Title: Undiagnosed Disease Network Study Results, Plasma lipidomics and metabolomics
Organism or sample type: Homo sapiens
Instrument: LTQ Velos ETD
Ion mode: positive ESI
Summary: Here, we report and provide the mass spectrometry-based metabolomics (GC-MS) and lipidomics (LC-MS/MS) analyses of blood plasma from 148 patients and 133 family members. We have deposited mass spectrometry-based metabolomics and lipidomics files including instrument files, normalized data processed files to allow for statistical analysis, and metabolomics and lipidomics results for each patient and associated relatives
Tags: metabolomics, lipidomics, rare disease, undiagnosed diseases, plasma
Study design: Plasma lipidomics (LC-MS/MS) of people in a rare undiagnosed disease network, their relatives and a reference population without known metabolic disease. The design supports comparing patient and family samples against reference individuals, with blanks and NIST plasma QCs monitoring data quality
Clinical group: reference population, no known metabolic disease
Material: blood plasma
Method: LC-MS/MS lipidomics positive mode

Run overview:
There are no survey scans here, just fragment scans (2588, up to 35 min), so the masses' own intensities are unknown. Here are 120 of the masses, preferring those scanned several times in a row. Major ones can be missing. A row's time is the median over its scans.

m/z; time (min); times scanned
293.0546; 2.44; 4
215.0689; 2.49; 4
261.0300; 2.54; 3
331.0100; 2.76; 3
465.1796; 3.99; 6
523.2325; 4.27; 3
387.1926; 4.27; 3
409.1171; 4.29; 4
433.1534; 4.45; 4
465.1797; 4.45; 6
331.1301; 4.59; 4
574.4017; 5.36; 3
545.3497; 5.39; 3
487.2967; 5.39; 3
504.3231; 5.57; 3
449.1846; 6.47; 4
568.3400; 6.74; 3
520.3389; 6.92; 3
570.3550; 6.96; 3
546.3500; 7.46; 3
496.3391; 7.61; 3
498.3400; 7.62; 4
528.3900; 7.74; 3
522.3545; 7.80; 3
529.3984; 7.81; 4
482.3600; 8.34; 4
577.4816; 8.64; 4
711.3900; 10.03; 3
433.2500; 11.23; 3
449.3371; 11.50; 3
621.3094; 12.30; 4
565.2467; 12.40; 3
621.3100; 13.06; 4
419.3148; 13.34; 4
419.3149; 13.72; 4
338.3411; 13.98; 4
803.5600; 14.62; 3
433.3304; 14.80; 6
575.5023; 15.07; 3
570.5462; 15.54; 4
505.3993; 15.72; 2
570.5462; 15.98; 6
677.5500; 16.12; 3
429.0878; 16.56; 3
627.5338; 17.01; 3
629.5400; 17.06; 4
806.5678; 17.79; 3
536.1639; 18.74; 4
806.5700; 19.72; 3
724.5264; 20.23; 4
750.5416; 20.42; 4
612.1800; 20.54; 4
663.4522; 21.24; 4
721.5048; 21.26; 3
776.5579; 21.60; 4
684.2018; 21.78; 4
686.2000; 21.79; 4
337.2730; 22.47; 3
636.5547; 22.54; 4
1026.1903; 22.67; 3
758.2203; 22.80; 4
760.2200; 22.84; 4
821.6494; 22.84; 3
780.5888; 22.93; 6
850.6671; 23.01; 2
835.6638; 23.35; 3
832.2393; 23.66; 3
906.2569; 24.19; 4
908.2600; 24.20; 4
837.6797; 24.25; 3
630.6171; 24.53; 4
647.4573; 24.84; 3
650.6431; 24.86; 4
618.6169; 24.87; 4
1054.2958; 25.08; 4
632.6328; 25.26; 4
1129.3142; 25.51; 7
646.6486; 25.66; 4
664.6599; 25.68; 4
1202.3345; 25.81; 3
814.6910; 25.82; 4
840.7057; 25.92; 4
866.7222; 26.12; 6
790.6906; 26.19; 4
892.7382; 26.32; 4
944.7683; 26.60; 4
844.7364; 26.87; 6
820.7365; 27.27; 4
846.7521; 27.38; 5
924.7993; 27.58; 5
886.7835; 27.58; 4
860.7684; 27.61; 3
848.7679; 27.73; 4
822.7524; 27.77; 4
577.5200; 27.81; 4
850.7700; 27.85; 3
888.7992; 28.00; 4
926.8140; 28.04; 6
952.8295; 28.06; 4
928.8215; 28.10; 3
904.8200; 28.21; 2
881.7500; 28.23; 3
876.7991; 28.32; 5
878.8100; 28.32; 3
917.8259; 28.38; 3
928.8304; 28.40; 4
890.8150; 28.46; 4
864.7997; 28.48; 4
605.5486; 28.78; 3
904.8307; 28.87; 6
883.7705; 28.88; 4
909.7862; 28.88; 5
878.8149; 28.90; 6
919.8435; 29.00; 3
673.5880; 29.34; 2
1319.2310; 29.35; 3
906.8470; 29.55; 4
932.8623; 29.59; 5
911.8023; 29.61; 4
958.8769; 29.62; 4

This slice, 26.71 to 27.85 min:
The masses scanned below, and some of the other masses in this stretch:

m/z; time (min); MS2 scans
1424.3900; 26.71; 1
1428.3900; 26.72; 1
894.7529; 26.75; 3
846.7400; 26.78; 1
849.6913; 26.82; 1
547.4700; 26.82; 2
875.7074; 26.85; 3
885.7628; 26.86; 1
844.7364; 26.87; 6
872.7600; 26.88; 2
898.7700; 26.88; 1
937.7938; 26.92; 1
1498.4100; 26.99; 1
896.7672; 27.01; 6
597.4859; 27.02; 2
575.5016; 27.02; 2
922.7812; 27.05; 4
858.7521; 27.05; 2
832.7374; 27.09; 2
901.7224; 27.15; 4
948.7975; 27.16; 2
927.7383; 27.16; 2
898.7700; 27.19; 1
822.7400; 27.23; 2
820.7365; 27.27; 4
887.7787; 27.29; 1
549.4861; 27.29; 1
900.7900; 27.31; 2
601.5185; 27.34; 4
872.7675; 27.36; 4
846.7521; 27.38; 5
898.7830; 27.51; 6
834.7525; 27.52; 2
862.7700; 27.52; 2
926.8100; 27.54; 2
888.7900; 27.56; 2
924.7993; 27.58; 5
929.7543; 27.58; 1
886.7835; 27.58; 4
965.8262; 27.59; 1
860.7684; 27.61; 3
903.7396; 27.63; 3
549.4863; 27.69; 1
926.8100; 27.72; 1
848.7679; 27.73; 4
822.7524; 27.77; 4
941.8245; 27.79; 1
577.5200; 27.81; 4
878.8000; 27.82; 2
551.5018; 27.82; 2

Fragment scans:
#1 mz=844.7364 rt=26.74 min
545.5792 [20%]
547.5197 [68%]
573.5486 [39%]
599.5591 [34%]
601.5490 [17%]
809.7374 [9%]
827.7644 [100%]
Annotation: Best ion formula, uncertain: C53H98NO6+. This scan alone may not settle the call.

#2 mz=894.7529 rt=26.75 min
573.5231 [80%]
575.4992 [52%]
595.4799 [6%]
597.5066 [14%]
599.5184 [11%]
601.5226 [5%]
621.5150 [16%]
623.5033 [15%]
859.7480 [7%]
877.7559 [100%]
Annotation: The ion is C57H100NO6+.

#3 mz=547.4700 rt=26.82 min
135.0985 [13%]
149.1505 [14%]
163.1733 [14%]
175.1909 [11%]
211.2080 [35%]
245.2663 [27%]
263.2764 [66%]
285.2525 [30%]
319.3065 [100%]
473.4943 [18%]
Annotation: The ion is C35H63O4+. This scan alone may not settle the call.

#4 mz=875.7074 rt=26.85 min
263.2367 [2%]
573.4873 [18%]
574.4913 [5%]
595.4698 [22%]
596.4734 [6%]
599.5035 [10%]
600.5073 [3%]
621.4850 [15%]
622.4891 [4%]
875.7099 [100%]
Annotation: Best ion formula, uncertain: C55H96NaO6+.
Annotated peaks: 875.7099 C55H96NaO6+ precursor; 599.5035 C39H67O4+; 573.4873 C37H65O4+; 263.2367 C18H31O+

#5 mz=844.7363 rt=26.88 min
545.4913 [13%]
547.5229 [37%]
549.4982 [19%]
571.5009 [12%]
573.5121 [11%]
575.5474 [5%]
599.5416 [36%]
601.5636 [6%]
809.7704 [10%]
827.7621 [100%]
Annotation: Best ion formula, uncertain: C53H98NO6+. Much of the strong signal is not assigned to this ion.

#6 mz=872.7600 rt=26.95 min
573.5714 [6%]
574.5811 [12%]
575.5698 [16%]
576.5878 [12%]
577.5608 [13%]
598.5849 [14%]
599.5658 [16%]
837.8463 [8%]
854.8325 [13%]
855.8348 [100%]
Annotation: The ion is C55H100NO6+. The selected precursor is its M+2 isotope peak.

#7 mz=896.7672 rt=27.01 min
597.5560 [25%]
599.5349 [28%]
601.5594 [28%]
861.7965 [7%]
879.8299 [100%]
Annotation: Best ion formula, uncertain: C57H102NO6+. Much of the strong signal is not assigned to this ion.

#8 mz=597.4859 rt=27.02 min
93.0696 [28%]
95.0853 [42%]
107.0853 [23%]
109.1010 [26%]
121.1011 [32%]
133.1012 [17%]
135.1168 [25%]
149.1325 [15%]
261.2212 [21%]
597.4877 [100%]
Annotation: Best ion formula, uncertain: C39H65O4+.
Annotated peaks: 597.4877 C39H65O4+ precursor; 261.2212 C18H29O+; 149.1325 C11H17+; 135.1168 C10H15+; 133.1012 C10H13+; 121.1011 C9H13+; 109.1010 C8H13+; 107.0853 C8H11+; 95.0853 C7H11+; 93.0696 C7H9+

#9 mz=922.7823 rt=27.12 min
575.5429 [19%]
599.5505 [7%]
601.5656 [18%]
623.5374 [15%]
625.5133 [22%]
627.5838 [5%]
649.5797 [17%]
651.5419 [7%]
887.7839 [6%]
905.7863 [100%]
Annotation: Best ion formula, uncertain: C59H104NO6+.

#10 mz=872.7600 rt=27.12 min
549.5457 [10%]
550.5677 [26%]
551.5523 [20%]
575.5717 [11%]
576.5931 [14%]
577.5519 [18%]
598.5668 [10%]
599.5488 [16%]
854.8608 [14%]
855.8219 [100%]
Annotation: The ion is C55H100NO6+. The selected precursor is its M+2 isotope peak.

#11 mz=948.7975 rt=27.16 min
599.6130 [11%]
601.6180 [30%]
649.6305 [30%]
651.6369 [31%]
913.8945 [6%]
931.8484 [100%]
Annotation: Best ion formula, uncertain: C61H106NO6+. This scan alone may not settle the call.

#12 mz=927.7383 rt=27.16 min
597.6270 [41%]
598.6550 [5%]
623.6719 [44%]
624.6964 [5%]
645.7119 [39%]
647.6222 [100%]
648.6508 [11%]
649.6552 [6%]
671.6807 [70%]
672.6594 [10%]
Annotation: Best ion formula, uncertain: C59H100NaO6+. This scan alone may not settle the call.

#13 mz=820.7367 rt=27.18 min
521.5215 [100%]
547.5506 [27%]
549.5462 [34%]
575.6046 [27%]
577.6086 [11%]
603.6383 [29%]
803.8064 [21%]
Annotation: Best ion formula, uncertain: C51H98NO6+.

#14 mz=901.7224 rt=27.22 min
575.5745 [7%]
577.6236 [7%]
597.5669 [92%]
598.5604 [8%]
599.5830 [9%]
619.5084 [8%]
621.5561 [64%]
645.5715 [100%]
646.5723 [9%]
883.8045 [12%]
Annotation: The ion is C57H98NaO6+. This scan alone may not settle the call.

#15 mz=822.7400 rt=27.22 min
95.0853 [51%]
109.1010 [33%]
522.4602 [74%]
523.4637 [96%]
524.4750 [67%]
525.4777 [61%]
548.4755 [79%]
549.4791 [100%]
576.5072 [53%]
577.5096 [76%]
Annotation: Small ions: 109.1010 C8H13+, 95.0853 C7H11+.

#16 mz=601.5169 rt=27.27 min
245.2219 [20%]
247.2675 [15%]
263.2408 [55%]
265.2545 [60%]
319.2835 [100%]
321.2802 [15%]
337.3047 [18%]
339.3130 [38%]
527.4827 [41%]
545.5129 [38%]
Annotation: Best ion formula, uncertain: C39H69O4+.

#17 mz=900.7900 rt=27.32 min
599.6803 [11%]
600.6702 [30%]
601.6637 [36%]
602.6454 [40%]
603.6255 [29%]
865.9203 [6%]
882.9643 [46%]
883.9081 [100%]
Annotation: Best ion formula, uncertain: C57H104NO6+. The selected precursor is its M+2 isotope peak.

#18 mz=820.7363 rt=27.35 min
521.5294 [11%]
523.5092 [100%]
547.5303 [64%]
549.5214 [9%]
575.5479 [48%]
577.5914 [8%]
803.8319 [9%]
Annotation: The ion is C51H98NO6+. (p = 0.96). Likely class: Glycerolipids. This scan alone may not settle the call.
Annotated peaks: 577.5914 C39H77O2+; 523.5092 C34H67O3+; 521.5294 C35H69O2+

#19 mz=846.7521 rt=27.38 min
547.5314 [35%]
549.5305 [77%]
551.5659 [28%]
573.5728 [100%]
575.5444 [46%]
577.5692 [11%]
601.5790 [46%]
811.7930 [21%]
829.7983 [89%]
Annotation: The ion is C53H100NO6+. This scan alone may not settle the call.

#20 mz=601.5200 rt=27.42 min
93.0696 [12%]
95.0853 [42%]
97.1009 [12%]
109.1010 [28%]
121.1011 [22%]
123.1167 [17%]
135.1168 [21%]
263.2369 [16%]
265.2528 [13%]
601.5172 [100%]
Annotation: Likely formula C39H70O5 ([M+H-H2O]+, ion C39H69O4+). (p = 0.84).
Annotated peaks: 601.5172 C39H69O4+ precursor; 265.2528 C18H33O+; 263.2369 C18H31O+; 135.1168 C10H15+; 123.1167 C9H15+; 121.1011 C9H13+; 109.1010 C8H13+; 97.1009 C7H13+; 95.0853 C7H11+; 93.0696 C7H9+

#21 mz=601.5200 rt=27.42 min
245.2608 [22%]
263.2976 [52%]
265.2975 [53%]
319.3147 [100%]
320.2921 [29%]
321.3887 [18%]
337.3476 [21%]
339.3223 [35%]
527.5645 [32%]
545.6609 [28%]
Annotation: Best ion formula, uncertain: C39H69O4+. This scan alone may not settle the call.

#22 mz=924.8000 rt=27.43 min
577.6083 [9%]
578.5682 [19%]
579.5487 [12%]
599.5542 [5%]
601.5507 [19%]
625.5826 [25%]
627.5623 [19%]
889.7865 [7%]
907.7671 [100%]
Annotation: The ion is C59H106NO6+. This scan alone may not settle the call.

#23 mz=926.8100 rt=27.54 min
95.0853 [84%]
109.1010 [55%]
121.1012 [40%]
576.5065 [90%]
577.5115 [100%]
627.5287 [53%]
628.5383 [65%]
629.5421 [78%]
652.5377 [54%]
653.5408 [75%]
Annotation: Best ion formula, uncertain: C59H106NO6+. The selected precursor is its M+2 isotope peak.

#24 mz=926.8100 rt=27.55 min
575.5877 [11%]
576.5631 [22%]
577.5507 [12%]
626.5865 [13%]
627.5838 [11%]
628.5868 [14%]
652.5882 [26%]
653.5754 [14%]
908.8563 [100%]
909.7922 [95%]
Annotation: Best ion formula, uncertain: C59H106NO6+. The selected precursor is its M+2 isotope peak.

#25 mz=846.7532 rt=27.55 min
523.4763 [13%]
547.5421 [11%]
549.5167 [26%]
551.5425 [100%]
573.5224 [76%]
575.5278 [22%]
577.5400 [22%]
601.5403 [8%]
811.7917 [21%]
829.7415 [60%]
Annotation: Best ion formula, uncertain: C53H100NO6+. (p = 0.80).
Annotated peaks: 601.5403 C36H73O6+; 573.5224 C38H69O3+; 551.5425 C39H69N+•

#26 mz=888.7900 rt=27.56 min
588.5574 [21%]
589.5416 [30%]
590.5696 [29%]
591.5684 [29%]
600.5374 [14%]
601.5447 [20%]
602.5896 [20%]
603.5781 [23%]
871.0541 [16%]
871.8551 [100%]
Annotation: Best ion formula, uncertain: C56H104NO6+. The selected precursor is its M+2 isotope peak.

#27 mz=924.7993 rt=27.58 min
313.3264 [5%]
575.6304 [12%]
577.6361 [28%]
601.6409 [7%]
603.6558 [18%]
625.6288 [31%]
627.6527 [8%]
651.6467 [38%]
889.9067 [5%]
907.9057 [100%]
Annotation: Best ion formula, uncertain: C59H106NO6+.

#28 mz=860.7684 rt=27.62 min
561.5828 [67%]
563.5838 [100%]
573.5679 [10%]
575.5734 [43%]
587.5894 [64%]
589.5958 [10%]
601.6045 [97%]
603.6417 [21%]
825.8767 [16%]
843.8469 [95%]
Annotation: Best ion formula, uncertain: C54H102NO6+. This scan alone may not settle the call.

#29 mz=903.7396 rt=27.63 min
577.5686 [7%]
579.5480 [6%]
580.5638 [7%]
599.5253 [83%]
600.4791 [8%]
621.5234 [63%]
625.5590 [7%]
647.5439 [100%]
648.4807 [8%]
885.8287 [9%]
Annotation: The ion is C57H100NaO6+. (p = 0.94). Likely class: Glycerolipids. This scan alone may not settle the call.
Annotated peaks: 599.5253 C36H71O6+

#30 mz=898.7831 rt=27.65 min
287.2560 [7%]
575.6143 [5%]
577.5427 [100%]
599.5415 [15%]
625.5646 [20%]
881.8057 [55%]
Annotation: Best ion formula, uncertain: C57H104NO6+. This scan alone may not settle the call. (p = 0.84)

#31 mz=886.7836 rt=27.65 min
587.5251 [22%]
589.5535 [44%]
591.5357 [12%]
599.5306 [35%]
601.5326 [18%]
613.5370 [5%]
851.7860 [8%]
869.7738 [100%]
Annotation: Best ion formula, uncertain: C56H104NO6+.

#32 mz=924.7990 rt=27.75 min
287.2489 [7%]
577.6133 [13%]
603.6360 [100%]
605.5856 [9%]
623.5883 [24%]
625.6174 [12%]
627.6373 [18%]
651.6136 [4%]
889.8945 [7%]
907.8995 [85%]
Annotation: Best ion formula, uncertain: C59H106NO6+. This scan alone may not settle the call.

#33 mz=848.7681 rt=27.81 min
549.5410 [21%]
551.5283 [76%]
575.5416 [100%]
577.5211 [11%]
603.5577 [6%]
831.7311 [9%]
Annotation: Best ion formula, uncertain: C53H102NO6+. This scan alone may not settle the call.

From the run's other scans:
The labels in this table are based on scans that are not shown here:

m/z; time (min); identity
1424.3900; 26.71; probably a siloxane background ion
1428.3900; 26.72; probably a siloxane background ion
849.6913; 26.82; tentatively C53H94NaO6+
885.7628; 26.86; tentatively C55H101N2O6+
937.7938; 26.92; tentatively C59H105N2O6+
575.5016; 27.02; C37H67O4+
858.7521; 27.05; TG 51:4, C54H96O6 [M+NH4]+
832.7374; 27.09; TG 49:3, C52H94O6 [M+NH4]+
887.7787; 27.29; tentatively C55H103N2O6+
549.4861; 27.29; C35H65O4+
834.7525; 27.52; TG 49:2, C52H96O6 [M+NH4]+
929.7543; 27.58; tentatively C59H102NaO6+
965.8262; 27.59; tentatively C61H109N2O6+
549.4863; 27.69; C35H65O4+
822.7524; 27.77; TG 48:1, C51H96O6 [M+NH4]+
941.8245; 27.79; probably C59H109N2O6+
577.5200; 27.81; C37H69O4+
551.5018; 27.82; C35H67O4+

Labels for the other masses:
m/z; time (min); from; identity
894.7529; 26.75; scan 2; probably C57H100NO6+
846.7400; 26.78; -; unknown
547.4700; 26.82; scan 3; probably C35H63O4+
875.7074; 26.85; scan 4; tentatively C55H96NaO6+
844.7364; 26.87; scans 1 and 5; tentatively C53H98NO6+
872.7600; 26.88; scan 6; perhaps an isotope peak of C55H100NO6+
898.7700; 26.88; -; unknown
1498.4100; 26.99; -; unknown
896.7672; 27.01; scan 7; tentatively C57H102NO6+ (the spectrum may be mixed)
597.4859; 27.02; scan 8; tentatively C39H65O4+
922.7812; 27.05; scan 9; tentatively C59H104NO6+
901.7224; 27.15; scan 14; probably C57H98NaO6+
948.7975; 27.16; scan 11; tentatively C61H106NO6+
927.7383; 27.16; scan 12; tentatively C59H100NaO6+
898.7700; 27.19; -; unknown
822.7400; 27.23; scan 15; unknown
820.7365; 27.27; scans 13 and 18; tentatively C51H98NO6+
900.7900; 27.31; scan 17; perhaps an isotope peak of C57H104NO6+
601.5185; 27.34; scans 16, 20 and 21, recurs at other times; probably C39H70O5 [M+H-H2O]+ (perhaps background, or a peak's tail)
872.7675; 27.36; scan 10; perhaps an isotope peak of C55H100NO6+
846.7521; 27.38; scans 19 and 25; probably C53H100NO6+
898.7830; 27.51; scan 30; tentatively C57H104NO6+
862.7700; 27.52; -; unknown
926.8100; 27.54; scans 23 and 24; perhaps an isotope peak of C59H106NO6+
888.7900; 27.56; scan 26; perhaps an isotope peak of C56H104NO6+
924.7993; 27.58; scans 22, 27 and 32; probably C59H106NO6+
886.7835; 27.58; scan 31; tentatively C56H104NO6+
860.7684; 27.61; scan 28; tentatively C54H102NO6+
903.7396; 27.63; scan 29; probably C57H100NaO6+
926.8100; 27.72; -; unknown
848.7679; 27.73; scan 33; tentatively C53H102NO6+
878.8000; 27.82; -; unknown